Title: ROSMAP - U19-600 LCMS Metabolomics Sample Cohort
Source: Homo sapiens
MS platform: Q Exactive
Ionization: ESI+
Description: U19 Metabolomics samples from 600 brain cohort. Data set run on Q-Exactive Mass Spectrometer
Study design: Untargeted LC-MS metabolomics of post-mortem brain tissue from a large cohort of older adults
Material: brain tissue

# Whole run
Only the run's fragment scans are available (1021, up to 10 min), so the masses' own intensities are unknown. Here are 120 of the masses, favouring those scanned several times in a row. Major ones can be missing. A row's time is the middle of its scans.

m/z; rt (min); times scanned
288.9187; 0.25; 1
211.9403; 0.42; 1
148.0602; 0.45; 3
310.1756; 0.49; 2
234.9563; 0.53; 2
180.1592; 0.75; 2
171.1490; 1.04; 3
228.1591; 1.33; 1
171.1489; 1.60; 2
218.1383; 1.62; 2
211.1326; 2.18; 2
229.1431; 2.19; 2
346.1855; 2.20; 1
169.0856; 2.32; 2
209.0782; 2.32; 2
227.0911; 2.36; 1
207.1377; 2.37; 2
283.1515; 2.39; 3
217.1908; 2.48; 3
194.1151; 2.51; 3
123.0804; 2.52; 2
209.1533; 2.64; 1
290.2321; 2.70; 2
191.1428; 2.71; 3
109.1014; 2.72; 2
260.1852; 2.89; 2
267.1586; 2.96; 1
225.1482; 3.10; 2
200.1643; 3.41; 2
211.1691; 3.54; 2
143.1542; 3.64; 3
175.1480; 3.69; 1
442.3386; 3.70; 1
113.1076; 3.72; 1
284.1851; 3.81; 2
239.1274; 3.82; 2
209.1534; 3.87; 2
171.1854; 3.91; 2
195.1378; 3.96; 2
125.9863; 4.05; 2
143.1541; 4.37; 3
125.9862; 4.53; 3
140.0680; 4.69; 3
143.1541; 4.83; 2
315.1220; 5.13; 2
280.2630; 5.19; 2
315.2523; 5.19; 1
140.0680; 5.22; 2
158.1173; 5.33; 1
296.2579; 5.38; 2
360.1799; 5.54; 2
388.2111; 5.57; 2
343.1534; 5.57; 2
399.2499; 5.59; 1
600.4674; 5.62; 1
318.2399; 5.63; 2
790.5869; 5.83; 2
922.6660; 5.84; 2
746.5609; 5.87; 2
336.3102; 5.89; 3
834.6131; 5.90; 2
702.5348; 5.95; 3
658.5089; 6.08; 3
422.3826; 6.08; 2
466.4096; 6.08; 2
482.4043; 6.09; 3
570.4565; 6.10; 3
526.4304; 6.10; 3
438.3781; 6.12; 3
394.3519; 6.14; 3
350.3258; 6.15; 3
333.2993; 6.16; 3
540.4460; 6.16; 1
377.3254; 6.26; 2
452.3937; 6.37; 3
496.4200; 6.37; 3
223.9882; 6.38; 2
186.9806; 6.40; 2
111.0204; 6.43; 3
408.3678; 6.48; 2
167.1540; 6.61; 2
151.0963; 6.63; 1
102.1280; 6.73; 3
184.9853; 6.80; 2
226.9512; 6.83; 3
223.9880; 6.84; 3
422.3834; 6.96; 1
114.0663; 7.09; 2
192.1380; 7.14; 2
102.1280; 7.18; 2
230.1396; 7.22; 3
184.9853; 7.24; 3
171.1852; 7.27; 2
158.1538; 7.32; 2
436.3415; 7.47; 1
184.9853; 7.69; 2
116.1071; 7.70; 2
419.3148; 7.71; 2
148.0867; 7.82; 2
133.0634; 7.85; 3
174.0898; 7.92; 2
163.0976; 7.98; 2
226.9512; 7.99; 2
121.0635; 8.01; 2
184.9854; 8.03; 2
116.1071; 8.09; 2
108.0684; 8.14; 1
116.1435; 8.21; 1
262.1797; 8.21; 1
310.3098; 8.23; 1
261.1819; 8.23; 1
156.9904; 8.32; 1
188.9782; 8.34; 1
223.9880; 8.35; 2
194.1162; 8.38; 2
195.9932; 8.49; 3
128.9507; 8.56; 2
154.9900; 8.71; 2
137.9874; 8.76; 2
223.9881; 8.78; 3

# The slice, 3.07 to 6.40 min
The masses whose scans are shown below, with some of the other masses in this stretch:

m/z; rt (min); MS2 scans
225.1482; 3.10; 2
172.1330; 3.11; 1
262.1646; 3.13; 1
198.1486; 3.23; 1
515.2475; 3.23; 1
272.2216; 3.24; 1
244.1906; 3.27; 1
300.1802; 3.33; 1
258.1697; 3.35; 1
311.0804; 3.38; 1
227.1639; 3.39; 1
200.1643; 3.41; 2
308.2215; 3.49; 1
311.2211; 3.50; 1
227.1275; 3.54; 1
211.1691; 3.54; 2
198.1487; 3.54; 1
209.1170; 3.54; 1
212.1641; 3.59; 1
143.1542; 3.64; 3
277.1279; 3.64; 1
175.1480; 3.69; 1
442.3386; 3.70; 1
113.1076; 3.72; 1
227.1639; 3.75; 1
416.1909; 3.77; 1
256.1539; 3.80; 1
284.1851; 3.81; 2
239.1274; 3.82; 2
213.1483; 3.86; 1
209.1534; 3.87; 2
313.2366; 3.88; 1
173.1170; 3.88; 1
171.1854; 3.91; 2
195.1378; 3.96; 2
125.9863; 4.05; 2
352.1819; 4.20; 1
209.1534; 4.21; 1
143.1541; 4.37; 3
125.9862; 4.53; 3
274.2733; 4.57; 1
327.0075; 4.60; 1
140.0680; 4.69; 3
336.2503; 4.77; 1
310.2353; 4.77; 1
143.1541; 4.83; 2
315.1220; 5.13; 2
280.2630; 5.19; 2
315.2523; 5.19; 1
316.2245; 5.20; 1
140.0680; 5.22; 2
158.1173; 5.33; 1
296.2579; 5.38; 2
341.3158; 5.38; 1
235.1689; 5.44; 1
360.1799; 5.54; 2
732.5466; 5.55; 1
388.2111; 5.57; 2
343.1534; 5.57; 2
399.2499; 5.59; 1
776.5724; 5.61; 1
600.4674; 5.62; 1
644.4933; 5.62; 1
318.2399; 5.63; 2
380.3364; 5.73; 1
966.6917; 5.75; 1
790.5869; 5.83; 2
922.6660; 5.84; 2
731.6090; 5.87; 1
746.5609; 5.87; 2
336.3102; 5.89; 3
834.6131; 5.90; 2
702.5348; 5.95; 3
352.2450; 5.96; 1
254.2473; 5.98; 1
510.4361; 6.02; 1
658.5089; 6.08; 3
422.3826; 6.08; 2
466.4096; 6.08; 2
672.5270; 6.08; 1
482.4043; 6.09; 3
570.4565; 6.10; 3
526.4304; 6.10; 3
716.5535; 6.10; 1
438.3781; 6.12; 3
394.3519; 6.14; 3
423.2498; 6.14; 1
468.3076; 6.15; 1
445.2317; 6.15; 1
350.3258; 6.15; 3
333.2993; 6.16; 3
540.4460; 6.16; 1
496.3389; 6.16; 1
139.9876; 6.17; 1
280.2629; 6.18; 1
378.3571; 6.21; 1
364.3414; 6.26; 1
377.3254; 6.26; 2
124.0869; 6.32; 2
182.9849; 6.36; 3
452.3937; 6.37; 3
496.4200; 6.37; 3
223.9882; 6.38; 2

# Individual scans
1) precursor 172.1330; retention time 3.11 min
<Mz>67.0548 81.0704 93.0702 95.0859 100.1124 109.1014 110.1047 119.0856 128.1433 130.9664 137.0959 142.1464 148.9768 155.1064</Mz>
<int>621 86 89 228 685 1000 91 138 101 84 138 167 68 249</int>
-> The ion is C9H18NO2+.
Peaks: 155.1064 C9H15O2+; 137.0959 C9H13O+; 119.0856 C9H11+; 109.1014 C8H13+; 95.0859 C7H11+; 93.0702 C7H9+; 81.0704 C6H9+; 67.0548 C5H7+

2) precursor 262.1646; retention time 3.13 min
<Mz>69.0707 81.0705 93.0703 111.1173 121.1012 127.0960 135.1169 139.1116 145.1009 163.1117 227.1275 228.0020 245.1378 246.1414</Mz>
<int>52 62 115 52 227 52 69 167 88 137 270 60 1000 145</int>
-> Ion C12H24NO5+, likely [M+NH4]+ of C12H20O5; structure open.
Peaks: 245.1378 C12H21O5+; 227.1275 C12H19O4+; 163.1117 C11H15O+; 145.1009 C11H13+; 139.1116 C9H15O+; 135.1169 C10H15+; 121.1012 C9H13+; 111.1173 C8H15+; 93.0703 C7H9+; 81.0705 C6H9+; 69.0707 C5H9+

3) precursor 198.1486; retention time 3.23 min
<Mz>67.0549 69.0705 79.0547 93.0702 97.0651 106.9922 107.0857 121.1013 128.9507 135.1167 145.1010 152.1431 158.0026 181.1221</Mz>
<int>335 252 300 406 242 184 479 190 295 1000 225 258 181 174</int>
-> Tentative composition C11H20NO2+.
Peaks: 181.1221 C11H17O2+; 152.1431 C10H18N+; 145.1010 C11H13+; 135.1167 C10H15+; 121.1013 C9H13+; 107.0857 C8H11+; 97.0651 C6H9O+; 93.0702 C7H9+; 79.0547 C6H7+; 69.0705 C5H9+; 67.0549 C5H7+

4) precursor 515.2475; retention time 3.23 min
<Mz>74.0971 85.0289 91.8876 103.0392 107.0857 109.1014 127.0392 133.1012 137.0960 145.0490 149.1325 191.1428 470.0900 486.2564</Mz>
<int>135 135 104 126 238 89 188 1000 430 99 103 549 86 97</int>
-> Ion C25H39O11+, likely [M+H]+ of C25H38O11; structure open.
Peaks: 191.1428 C13H19O+; 149.1325 C11H17+; 145.0490 C6H9O4+; 137.0960 C9H13O+; 133.1012 C10H13+; 127.0392 C6H7O3+; 109.1014 C8H13+; 107.0857 C8H11+; 103.0392 C4H7O3+; 85.0289 C4H5O2+
Chance of each structure for C25H38O11 [M+H]+: CC1=CC(=O)CC(C)(C)C1C=CC(C)OC1OC(COC(=O)CC(C)(O)CC(=O)O)C(O)C(O)C1O (in silico) (9%); CC1=CC(=O)CC(C)(C)C1C=CC(C)OC1OC(CO)C(O)C(OC(=O)CC(C)(O)CC(=O)O)C1O (in silico) (7%); other (84%)

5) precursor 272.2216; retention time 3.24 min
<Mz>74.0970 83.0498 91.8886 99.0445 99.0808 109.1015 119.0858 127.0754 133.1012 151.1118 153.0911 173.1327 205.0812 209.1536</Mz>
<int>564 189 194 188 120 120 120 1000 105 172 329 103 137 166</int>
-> The ion is C15H30NO3+.
Peaks: 209.1536 C13H21O2+; 173.1327 C13H17+; 133.1012 C10H13+; 127.0754 C7H11O2+; 119.0858 C9H11+; 109.1015 C8H13+; 99.0808 C6H11O+; 99.0445 C5H7O2+; 83.0498 C5H7O+

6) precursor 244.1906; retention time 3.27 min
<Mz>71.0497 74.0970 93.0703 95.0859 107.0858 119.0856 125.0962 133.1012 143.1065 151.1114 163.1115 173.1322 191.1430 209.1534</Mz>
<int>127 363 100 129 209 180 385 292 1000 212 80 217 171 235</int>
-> The ion is C13H26NO3+.
Peaks: 209.1534 C13H21O2+; 191.1430 C13H19O+; 173.1322 C13H17+; 163.1115 C11H15O+; 151.1114 C10H15O+; 143.1065 C8H15O2+; 133.1012 C10H13+; 125.0962 C8H13O+; 119.0856 C9H11+; 107.0858 C8H11+; 95.0859 C7H11+; 93.0703 C7H9+; 71.0497 C4H7O+

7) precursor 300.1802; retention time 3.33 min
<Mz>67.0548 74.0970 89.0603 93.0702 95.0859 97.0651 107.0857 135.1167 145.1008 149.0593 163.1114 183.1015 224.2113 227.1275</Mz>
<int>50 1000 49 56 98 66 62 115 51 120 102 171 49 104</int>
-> The ion is C15H26NO5+.
Peaks: 227.1275 C12H19O4+; 183.1015 C10H15O3+; 163.1114 C11H15O+; 149.0593 C9H9O2+; 145.1008 C11H13+; 135.1167 C10H15+; 107.0857 C8H11+; 97.0651 C6H9O+; 95.0859 C7H11+; 93.0702 C7H9+; 89.0603 C4H9O2+; 74.0970 C4H12N+; 67.0548 C5H7+

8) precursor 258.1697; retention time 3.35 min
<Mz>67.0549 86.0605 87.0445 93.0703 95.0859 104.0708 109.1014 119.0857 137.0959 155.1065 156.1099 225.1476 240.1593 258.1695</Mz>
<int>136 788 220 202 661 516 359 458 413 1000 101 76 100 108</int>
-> Ion C13H24NO4+, likely [M+H]+ of C13H23NO4; structure open.
Peaks: 258.1695 precursor; 240.1593 C13H22NO3+; 155.1065 C9H15O2+; 137.0959 C9H13O+; 119.0857 C9H11+; 109.1014 C8H13+; 104.0708 C4H10NO2+; 95.0859 C7H11+; 93.0703 C7H9+; 87.0445 C4H7O2+; 86.0605 C4H8NO+; 67.0549 C5H7+

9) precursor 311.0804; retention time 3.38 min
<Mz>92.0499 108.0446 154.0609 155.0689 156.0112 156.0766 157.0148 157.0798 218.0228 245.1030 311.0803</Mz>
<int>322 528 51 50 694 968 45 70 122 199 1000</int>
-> Neutral formula C12H14N4O4S ([M+H]+); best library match Sulfadimethoxine, SMILES COc1cc(NS(=O)(=O)c2ccc(N)cc2)nc(OC)n1. The spectrum does not separate it from Sulfadoxine (COc1ncnc(NS(=O)(=O)c2ccc(N)cc2)c1OC).
Peaks: 311.0803 precursor; 245.1030 C12H13N4O2+; 218.0228 C6H8N3O4S+; 156.0766 C6H10N3O2+; 156.0112 C6H6NO2S+; 154.0609 C6H8N3O2+; 108.0446 C6H6NO+; 92.0499 C6H6N+

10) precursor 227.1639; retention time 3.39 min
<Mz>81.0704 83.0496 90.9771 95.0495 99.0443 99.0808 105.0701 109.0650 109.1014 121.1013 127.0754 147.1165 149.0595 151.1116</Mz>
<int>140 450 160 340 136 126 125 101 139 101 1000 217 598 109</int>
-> Ion C13H23O3+, likely [M+H]+ of C13H22O3; structure open.
Peaks: 151.1116 C10H15O+; 147.1165 C11H15+; 127.0754 C7H11O2+; 121.1013 C9H13+; 109.1014 C8H13+; 109.0650 C7H9O+; 105.0701 C8H9+; 99.0808 C6H11O+; 99.0443 C5H7O2+; 95.0495 C6H7O+; 83.0496 C5H7O+; 81.0704 C6H9+

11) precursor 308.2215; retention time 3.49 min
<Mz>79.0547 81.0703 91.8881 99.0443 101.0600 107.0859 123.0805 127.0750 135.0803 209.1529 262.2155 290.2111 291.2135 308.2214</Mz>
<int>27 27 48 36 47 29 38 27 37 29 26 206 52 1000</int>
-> The ion is C18H30NO3+.
Peaks: 308.2214 precursor; 290.2111 C18H28NO2+; 209.1529 C13H21O2+; 135.0803 C9H11O+; 127.0750 C7H11O2+; 123.0805 C8H11O+; 107.0859 C8H11+; 101.0600 C5H9O2+; 99.0443 C5H7O2+; 81.0703 C6H9+; 79.0547 C6H7+

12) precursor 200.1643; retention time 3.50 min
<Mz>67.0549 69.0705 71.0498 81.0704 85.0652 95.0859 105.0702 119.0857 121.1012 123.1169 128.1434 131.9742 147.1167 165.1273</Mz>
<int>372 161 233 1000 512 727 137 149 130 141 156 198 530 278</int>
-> The ion is C11H22NO2+.
Peaks: 165.1273 C11H17O+; 147.1167 C11H15+; 123.1169 C9H15+; 121.1012 C9H13+; 119.0857 C9H11+; 105.0702 C8H9+; 95.0859 C7H11+; 85.0652 C5H9O+; 81.0704 C6H9+; 71.0498 C4H7O+; 69.0705 C5H9+; 67.0549 C5H7+

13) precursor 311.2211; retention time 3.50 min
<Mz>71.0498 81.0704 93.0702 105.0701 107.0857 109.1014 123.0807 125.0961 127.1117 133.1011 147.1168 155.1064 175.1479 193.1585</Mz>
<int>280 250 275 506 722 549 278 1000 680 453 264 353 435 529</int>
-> The ion is C18H31O4+.
Peaks: 193.1585 C13H21O+; 175.1479 C13H19+; 155.1064 C9H15O2+; 147.1168 C11H15+; 133.1011 C10H13+; 127.1117 C8H15O+; 125.0961 C8H13O+; 123.0807 C8H11O+; 109.1014 C8H13+; 107.0857 C8H11+; 105.0701 C8H9+; 93.0702 C7H9+; 81.0704 C6H9+; 71.0498 C4H7O+

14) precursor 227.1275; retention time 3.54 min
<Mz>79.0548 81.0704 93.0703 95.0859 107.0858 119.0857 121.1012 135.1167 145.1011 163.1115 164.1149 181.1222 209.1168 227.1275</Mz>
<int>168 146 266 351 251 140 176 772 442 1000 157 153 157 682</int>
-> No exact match. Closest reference: Dodecanedioic acid, O=C(O)CCCCCCCCCCC(=O)O ([M+H]+ 231.1591), shifted by -4.0313 (-H4). Ion C12H19O4+, neutral C12H18O4. The link is tentative.
Peaks: 227.1275 precursor; 209.1168 C12H17O3+; 181.1222 C11H17O2+; 163.1115 C11H15O+; 145.1011 C11H13+; 135.1167 C10H15+; 121.1012 C9H13+; 119.0857 C9H11+; 107.0858 C8H11+; 95.0859 C7H11+; 93.0703 C7H9+; 81.0704 C6H9+; 79.0548 C6H7+

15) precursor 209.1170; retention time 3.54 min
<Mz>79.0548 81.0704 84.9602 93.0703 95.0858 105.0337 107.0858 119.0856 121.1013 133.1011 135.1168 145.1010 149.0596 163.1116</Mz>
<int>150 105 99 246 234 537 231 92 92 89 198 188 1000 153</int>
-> Elutes with scan 14, and together they fit one molecule, C12H18O4, as [M+H]+ there and [M+H-H2O]+ here. That would make the ion C12H17O3+.
Peaks: 163.1116 C11H15O+; 149.0596 C9H9O2+; 145.1010 C11H13+; 135.1168 C10H15+; 133.1011 C10H13+; 121.1013 C9H13+; 119.0856 C9H11+; 107.0858 C8H11+; 105.0337 C7H5O+; 95.0858 C7H11+; 93.0703 C7H9+; 81.0704 C6H9+; 79.0548 C6H7+

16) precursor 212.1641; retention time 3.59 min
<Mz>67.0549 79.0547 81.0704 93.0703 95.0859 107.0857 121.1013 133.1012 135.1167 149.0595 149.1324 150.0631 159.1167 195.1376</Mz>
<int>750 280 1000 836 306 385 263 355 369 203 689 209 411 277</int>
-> The ion is C12H22NO2+.
Peaks: 195.1376 C12H19O2+; 159.1167 C12H15+; 149.1324 C11H17+; 135.1167 C10H15+; 133.1012 C10H13+; 121.1013 C9H13+; 107.0857 C8H11+; 95.0859 C7H11+; 93.0703 C7H9+; 81.0704 C6H9+; 79.0547 C6H7+; 67.0549 C5H7+

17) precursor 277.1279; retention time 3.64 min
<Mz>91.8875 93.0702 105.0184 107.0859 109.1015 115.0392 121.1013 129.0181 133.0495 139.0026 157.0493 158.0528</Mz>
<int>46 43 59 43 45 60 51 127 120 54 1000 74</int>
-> C12H20O7, seen as [M+H]+; assigned to Triethyl citrate, CCOC(=O)CC(O)(CC(=O)OCC)C(=O)OCC. Likely class: Carboxylic acids and derivatives.
Peaks: 157.0493 C7H9O4+; 133.0495 C5H9O4+; 129.0181 C5H5O4+; 121.1013 C9H13+; 115.0392 C5H7O3+; 109.1015 C8H13+; 107.0859 C8H11+; 105.0184 C3H5O4+; 93.0702 C7H9+
Chance of each structure for C12H20O7 [M+H]+: Triethyl citrate, CCOC(=O)CC(O)(CC(=O)OCC)C(=O)OCC (91%); other (9%)

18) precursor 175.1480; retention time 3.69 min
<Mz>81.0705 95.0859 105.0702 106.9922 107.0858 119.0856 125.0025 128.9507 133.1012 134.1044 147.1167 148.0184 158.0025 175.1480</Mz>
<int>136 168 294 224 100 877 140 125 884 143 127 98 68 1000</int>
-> The ion is C13H19+.
Peaks: 175.1480 precursor; 147.1167 C11H15+; 133.1012 C10H13+; 119.0856 C9H11+; 107.0858 C8H11+; 105.0702 C8H9+; 95.0859 C7H11+; 81.0705 C6H9+

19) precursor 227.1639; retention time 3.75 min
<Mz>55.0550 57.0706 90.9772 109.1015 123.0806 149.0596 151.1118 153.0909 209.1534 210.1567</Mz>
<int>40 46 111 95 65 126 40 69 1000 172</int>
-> The ion is C13H23O3+.
Peaks: 209.1534 C13H21O2+; 153.0909 C9H13O2+; 151.1118 C10H15O+; 123.0806 C8H11O+; 109.1015 C8H13+; 57.0706 C4H9+; 55.0550 C4H7+

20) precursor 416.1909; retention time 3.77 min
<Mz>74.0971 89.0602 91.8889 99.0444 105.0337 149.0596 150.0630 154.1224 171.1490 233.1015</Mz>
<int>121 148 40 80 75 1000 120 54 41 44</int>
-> Ion C19H30NO9+, likely [M+NH4]+ of C19H26O9; structure open.
Peaks: 233.1015 C10H17O6+; 154.1224 C9H16NO+; 149.0596 C9H9O2+; 105.0337 C7H5O+; 99.0444 C5H7O2+; 89.0602 C4H9O2+
Chance of each structure for C19H26O9 [M+NH4]+: O=C(CCC(=O)OCCOCCOC(=O)c1ccccc1)OCCOCCO (in silico) (21%); other (79%)

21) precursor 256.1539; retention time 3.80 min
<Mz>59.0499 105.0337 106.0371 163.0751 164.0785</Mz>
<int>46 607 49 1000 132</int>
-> Ion C13H22NO4+, likely [M+NH4]+ of C13H18O4; structure open. Likely class: Benzene and substituted derivatives.
Peaks: 163.0751 C10H11O2+; 105.0337 C7H5O+; 59.0499 C3H7O+
Chance of each structure for C13H18O4 [M+NH4]+: 1-(1-hydroxypropan-2-yloxy)propan-2-yl benzoate, CC(CO)OCC(C)OC(=O)c1ccccc1 (13%); 1-(2-hydroxypropoxy)propan-2-yl benzoate, CC(O)COCC(C)OC(=O)c1ccccc1 (10%); 2-(2-hydroxypropoxy)propyl benzoate, CC(O)COC(C)COC(=O)c1ccccc1 (8%); 2-(1-hydroxypropan-2-yloxy)propyl benzoate, CC(CO)OC(C)COC(=O)c1ccccc1 (5%); other (64%)

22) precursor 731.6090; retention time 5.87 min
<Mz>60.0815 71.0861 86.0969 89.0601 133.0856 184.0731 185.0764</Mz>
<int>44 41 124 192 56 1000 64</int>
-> Fragments with one fitting formula: 89.0601 C4H9O2+, 86.0969 C5H12N+.

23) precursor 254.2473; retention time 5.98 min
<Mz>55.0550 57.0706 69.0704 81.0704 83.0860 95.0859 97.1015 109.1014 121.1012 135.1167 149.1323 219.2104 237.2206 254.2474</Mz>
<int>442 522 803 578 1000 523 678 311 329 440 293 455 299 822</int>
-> Ion C16H32NO+, likely [M+H]+ of C16H31NO; structure open. Likely class: Fatty Acyls.
Peaks: 254.2474 precursor; 237.2206 C16H29O+; 219.2104 C16H27+; 135.1167 C10H15+; 121.1012 C9H13+; 109.1014 C8H13+; 97.1015 C7H13+; 95.0859 C7H11+; 83.0860 C6H11+; 81.0704 C6H9+; 69.0704 C5H9+; 57.0706 C4H9+; 55.0550 C4H7+

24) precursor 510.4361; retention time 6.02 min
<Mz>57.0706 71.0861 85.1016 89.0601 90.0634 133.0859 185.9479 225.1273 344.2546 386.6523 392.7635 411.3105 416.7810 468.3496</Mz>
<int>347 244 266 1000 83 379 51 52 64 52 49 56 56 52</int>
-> Tentatively CCCCCCCCCCCCCCCOCCOCCOCCOCCOCCOCCO or a related isomer (C27H56O7, [M+NH4]+). Likely class: Organooxygen compounds.
Peaks: 85.1016 C6H13+; 71.0861 C5H11+; 57.0706 C4H9+

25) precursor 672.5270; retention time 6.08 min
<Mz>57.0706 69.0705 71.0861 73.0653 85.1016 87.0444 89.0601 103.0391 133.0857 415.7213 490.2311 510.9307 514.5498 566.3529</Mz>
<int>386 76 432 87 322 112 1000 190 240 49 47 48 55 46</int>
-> Tentatively CCCCCCCCCCCCCCOCCOCCOCCOCCOCCOCCOCCOCCOCCOCCO or a related isomer (C34H70O11, [M+NH4]+).
Peaks: 133.0857 C6H13O3+; 103.0391 C4H7O3+; 89.0601 C4H9O2+; 87.0444 C4H7O2+; 85.1016 C6H13+; 73.0653 C4H9O+; 71.0861 C5H11+; 69.0705 C5H9+; 57.0706 C4H9+

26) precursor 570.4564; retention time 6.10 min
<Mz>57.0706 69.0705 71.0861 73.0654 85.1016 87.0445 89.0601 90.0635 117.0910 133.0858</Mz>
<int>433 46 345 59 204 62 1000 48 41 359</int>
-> Tentatively CCCCCCCCCCCCCOCCOCCOCCOCCOCCOCCOCCOCCO or a related isomer (C29H60O9, [M+NH4]+). Likely class: Organooxygen compounds.
Peaks: 133.0858 C6H13O3+; 117.0910 C6H13O2+; 89.0601 C4H9O2+; 87.0445 C4H7O2+; 85.1016 C6H13+; 73.0654 C4H9O+; 71.0861 C5H11+; 69.0705 C5H9+; 57.0706 C4H9+

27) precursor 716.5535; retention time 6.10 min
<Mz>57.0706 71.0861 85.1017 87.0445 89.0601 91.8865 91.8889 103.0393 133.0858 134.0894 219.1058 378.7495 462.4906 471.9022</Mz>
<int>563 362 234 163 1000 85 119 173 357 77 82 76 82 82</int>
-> Tentatively CCCCCCCCCCCCCCOCCOCCOCCOCCOCCOCCOCCOCCOCCOCCOCCO or a related isomer (C36H74O12, [M+NH4]+). Likely class: Organooxygen compounds.
Peaks: 133.0858 C6H13O3+; 103.0393 C4H7O3+; 89.0601 C4H9O2+; 87.0445 C4H7O2+; 85.1017 C6H13+; 71.0861 C5H11+; 57.0706 C4H9+

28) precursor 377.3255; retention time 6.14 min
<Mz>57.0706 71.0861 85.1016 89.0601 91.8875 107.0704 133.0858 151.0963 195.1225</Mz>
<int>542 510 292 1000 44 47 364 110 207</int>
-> Tentatively 2-[2-[2-(2-tridecoxyethoxy)ethoxy]ethoxy]ethanol, CCCCCCCCCCCCCOCCOCCOCCOCCO or a related isomer (C21H44O5, [M+H]+). Likely class: Organooxygen compounds.
Peaks: 195.1225 C8H19O5+; 151.0963 C6H15O4+; 107.0704 C4H11O3+; 85.1016 C6H13+; 71.0861 C5H11+; 57.0706 C4H9+

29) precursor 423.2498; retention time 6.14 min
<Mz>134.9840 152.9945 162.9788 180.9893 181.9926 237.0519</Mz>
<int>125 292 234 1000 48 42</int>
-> Tentatively dibutyl 2-dibutoxyphosphorylbutanedioate, CCCCOC(=O)CC(C(=O)OCCCC)P(=O)(OCCCC)OCCCC (C20H39O7P, [M+H]+). Likely class: Organic phosphonic acids and derivatives.
Peaks: 237.0519 C8H14O6P+; 180.9893 C4H6O6P+; 162.9788 C4H4O5P+; 152.9945 C3H6O5P+; 134.9840 C3H4O4P+
Chance of each structure for C20H39O7P [M+H]+: dibutyl 2-dibutoxyphosphorylbutanedioate, CCCCOC(=O)CC(C(=O)OCCCC)P(=O)(OCCCC)OCCCC (64%); other (36%)

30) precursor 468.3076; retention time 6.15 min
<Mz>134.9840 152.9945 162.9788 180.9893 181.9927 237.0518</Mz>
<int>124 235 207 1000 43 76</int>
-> Tentative composition C22H47NO7P+.
Peaks: 237.0518 C8H14O6P+; 180.9893 C4H6O6P+; 162.9788 C4H4O5P+; 152.9945 C3H6O5P+; 134.9840 C3H4O4P+

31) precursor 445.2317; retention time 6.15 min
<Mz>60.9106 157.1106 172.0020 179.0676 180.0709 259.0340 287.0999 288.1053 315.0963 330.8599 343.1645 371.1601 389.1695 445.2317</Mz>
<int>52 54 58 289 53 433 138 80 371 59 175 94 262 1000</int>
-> Comes out with scan 29, and the two masses fit one molecule, C20H39O7P, as [M+H]+ there and [M+Na]+ here. Tentatively dibutyl 2-dibutoxyphosphorylbutanedioate, CCCCOC(=O)CC(C(=O)OCCCC)P(=O)(OCCCC)OCCCC (C20H39O7P, [M+Na]+). Likely class: Organic phosphonic acids and derivatives.
Peaks: 445.2317 precursor; 389.1695 C16H31NaO7P+; 371.1601 C16H29NaO6P+; 343.1645 C15H29NaO5P+; 315.0963 C12H21NaO6P+; 259.0340 C8H13NaO6P+; 179.0676 C8H12NaO3+
Chance of each structure for C20H39O7P [M+Na]+: dibutyl 2-dibutoxyphosphorylbutanedioate, CCCCOC(=O)CC(C(=O)OCCCC)P(=O)(OCCCC)OCCCC (52%); CC(C)COC(=O)CC(C(=O)OCC(C)C)P(=O)(OCC(C)C)OCC(C)C (in silico) (6%); other (42%)

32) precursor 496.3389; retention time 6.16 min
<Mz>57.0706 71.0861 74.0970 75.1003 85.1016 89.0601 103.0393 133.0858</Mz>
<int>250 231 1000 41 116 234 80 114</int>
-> Ranked ion formulas (unconfirmed): C24H51NO7P+ 0.62. Under C24H51NO7P+: assigned ions: 103.0393 C4H7O3+, 85.1016 C6H13+, 74.0970 C4H12N+, 71.0861 C5H11+, 57.0706 C4H9+.

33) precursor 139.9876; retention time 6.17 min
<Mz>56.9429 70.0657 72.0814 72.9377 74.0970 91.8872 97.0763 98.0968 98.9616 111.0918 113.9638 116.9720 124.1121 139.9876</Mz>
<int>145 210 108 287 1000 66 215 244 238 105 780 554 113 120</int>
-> Likely inorganic or metal-containing ion. This scan alone may not settle the call.

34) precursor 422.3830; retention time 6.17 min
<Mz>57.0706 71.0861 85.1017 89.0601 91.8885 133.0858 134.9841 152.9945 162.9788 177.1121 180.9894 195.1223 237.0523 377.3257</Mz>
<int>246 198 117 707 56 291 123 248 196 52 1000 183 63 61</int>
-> The ion is C23H52NO5+. Likely class: Organooxygen compounds.
Peaks: 377.3257 C21H45O5+; 195.1223 C8H19O5+; 85.1017 C6H13+; 71.0861 C5H11+; 57.0706 C4H9+

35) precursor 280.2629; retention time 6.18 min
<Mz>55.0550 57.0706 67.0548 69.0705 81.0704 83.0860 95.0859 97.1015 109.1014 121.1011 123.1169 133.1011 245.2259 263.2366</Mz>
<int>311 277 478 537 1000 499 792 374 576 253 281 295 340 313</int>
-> Tentatively the lipid FA 18:2 amide (C18H33NO, [M+H]+).
Peaks: 263.2366 C18H31O+; 245.2259 C18H29+; 133.1011 C10H13+; 123.1169 C9H15+; 121.1011 C9H13+; 109.1014 C8H13+; 97.1015 C7H13+; 95.0859 C7H11+; 83.0860 C6H11+; 81.0704 C6H9+; 69.0705 C5H9+; 67.0548 C5H7+; 57.0706 C4H9+; 55.0550 C4H7+

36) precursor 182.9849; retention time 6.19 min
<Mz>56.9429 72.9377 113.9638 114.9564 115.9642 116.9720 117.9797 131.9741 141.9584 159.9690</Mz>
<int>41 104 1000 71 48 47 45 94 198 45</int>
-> Likely inorganic or metal-containing ion.

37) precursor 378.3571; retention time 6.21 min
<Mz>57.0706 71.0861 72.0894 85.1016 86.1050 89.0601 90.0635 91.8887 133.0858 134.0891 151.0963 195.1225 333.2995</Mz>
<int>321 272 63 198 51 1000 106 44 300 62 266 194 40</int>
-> Tentatively 2-[2-(2-pentadecoxyethoxy)ethoxy]ethanol, CCCCCCCCCCCCCCCOCCOCCOCCO or a related isomer (C21H44O4, [M+NH4]+). Likely class: Organooxygen compounds.
Peaks: 333.2995 C19H41O4+; 151.0963 C6H15O4+; 85.1016 C6H13+; 71.0861 C5H11+; 57.0706 C4H9+

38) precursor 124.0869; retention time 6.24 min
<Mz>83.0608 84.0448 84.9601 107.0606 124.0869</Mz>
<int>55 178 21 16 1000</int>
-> Tentative composition C6H10N3+.

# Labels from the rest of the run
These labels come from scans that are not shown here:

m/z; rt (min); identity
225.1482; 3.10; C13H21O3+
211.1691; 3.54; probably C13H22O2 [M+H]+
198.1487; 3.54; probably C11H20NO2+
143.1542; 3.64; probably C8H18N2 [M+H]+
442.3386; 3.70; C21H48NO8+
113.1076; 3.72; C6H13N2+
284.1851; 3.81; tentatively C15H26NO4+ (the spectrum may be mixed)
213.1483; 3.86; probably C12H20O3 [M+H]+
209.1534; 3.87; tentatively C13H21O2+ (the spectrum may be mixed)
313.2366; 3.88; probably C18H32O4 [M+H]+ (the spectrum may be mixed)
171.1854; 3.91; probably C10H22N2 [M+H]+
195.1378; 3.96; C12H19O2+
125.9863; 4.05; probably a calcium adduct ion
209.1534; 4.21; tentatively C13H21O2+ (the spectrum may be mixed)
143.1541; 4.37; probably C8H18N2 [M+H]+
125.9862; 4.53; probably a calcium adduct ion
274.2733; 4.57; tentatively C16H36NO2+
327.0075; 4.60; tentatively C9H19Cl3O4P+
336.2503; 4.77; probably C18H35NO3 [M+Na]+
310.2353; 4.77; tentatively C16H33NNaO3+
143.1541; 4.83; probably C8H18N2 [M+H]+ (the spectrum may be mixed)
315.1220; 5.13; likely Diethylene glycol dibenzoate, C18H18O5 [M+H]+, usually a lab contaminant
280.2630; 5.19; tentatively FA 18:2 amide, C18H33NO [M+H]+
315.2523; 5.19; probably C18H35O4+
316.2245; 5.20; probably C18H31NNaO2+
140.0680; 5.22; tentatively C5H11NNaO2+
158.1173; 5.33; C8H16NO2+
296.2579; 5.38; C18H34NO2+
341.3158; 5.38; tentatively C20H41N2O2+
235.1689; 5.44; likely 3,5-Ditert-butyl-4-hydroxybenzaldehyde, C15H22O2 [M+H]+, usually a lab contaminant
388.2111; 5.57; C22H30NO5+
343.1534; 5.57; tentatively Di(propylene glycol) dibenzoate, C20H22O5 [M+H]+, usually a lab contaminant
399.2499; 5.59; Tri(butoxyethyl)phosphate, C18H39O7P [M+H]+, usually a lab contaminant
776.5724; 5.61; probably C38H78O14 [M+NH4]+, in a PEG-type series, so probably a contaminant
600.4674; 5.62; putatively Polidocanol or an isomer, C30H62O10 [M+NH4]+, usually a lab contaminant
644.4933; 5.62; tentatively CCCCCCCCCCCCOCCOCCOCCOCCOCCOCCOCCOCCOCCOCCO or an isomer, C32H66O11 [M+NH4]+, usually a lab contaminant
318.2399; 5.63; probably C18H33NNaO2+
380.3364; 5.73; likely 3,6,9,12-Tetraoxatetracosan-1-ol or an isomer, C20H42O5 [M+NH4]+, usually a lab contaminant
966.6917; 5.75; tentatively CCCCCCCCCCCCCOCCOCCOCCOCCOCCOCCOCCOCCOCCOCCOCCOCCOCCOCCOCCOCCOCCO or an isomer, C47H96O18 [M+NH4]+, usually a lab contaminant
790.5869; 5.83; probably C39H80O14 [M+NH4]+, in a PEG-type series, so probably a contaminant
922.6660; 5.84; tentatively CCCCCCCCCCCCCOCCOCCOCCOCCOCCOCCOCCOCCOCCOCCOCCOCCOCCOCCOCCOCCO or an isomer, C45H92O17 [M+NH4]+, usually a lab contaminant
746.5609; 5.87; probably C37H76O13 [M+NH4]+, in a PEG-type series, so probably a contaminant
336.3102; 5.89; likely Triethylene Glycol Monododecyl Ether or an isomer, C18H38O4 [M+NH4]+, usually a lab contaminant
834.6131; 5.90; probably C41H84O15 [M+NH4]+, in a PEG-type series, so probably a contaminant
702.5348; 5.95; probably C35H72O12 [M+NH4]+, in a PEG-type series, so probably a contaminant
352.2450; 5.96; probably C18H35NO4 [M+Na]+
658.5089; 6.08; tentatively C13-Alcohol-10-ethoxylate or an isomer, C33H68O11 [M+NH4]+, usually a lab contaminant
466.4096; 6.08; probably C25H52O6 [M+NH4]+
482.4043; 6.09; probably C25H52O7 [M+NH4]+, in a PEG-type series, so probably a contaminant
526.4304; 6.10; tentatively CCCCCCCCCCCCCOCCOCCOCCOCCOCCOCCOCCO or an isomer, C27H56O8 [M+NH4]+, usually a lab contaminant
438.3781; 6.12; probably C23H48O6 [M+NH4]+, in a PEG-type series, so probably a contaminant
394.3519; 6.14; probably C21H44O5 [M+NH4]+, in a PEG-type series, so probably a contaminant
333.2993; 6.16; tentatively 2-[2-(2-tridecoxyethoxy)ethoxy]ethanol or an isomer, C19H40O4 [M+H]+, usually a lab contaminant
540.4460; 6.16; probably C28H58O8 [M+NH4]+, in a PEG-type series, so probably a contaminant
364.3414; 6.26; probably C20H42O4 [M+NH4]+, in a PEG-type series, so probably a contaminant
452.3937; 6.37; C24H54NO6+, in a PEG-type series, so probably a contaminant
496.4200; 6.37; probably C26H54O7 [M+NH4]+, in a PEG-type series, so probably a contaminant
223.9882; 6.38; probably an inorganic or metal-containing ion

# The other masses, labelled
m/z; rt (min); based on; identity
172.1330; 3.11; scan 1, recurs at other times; C9H18NO2+ (perhaps background, or a peak's tail)
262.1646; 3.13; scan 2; probably C12H20O5 [M+NH4]+
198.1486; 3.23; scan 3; tentatively C11H20NO2+
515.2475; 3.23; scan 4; probably C25H38O11 [M+H]+
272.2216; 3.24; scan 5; C15H30NO3+
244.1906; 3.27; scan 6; C13H26NO3+
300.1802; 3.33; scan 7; C15H26NO5+
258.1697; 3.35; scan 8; probably C13H23NO4 [M+H]+
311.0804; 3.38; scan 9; putatively Sulfadimethoxine or an isomer, C12H14N4O4S [M+H]+, often an added standard
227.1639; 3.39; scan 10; probably C13H22O3 [M+H]+
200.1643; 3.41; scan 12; C11H22NO2+
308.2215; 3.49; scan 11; C18H30NO3+
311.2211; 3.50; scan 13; C18H31O4+
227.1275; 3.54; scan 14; probably C12H18O4 [M+H]+
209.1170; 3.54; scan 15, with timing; probably [M+H-H2O]+ of the molecule that gives 227.1275 (C12H18O4)
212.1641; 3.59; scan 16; C12H22NO2+
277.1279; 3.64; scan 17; Triethyl citrate, C12H20O7 [M+H]+, usually a lab contaminant
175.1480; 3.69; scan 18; C13H19+
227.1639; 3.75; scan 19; C13H23O3+
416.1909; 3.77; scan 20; probably C19H26O9 [M+NH4]+
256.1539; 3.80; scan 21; probably C13H18O4 [M+NH4]+
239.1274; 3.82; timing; probably [M+H]+ of the molecule that gives 256.1539 (C13H18O4)
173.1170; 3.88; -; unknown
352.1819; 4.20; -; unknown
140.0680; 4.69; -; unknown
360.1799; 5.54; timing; probably [M+NH4]+ of the molecule that gives 343.1534 (tentatively Di(propylene glycol) dibenzoate), usually a lab contaminant
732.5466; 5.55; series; likely a PEG-type polymer or detergent, one of a series 44.026 Da apart in neutral mass
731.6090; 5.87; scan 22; unknown
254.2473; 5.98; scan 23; probably C16H31NO [M+H]+
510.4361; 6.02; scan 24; tentatively CCCCCCCCCCCCCCCOCCOCCOCCOCCOCCOCCO or an isomer, C27H56O7 [M+NH4]+, usually a lab contaminant
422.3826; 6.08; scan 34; C23H52NO5+
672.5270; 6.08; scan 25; tentatively CCCCCCCCCCCCCCOCCOCCOCCOCCOCCOCCOCCOCCOCCOCCO or an isomer, C34H70O11 [M+NH4]+, usually a lab contaminant
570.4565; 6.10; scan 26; tentatively CCCCCCCCCCCCCOCCOCCOCCOCCOCCOCCOCCOCCO or an isomer, C29H60O9 [M+NH4]+, usually a lab contaminant
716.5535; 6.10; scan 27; tentatively CCCCCCCCCCCCCCOCCOCCOCCOCCOCCOCCOCCOCCOCCOCCOCCO or an isomer, C36H74O12 [M+NH4]+, usually a lab contaminant
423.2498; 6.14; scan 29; tentatively dibutyl 2-dibutoxyphosphorylbutanedioate, C20H39O7P [M+H]+, usually a lab contaminant
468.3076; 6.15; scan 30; tentatively C22H47NO7P+
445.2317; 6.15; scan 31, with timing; probably [M+Na]+ of the molecule that gives 423.2498 (tentatively dibutyl 2-dibutoxyphosphorylbutanedioate), usually a lab contaminant
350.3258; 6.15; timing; probably [M+NH4]+ of the molecule that gives 333.2993 (tentatively 2-[2-(2-tridecoxyethoxy)ethoxy]ethanol or an isomer), usually a lab contaminant
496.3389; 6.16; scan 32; unknown
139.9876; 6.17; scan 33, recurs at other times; probably an inorganic or metal-containing ion (perhaps background, or a peak's tail)
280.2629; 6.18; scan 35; tentatively FA 18:2 amide, C18H33NO [M+H]+
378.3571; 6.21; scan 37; tentatively 2-[2-(2-pentadecoxyethoxy)ethoxy]ethanol or an isomer, C21H44O4 [M+NH4]+, usually a lab contaminant
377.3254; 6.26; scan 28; tentatively 2-[2-[2-(2-tridecoxyethoxy)ethoxy]ethoxy]ethanol or an isomer, C21H44O5 [M+H]+, usually a lab contaminant
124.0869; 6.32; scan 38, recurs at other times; tentatively C6H10N3+ (perhaps background, or a peak's tail)
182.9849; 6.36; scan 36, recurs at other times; probably an inorganic or metal-containing ion (perhaps background, or a peak's tail)

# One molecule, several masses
- At 3.54 min, 2 masses probably come from one molecule, C12H18O4: 227.1275 [M+H]+ and 209.1170 [M+H-H2O]+.
- At 3.80 min, 2 masses probably come from one molecule, C13H18O4: 256.1539 [M+NH4]+ and 239.1274 [M+H]+.
- At 5.57 min, 2 masses probably come from one molecule, tentatively Di(propylene glycol) dibenzoate (C20H22O5), usually a lab contaminant: 343.1534 [M+H]+ and 360.1799 [M+NH4]+.
- At 6.14 min, 2 masses probably come from one molecule, tentatively dibutyl 2-dibutoxyphosphorylbutanedioate (C20H39O7P), usually a lab contaminant: 423.2498 [M+H]+ and 445.2317 [M+Na]+.
- At 6.16 min, 2 masses probably come from one molecule, tentatively 2-[2-(2-tridecoxyethoxy)ethoxy]ethanol or an isomer (C19H40O4), usually a lab contaminant: 333.2993 [M+H]+ and 350.3258 [M+NH4]+.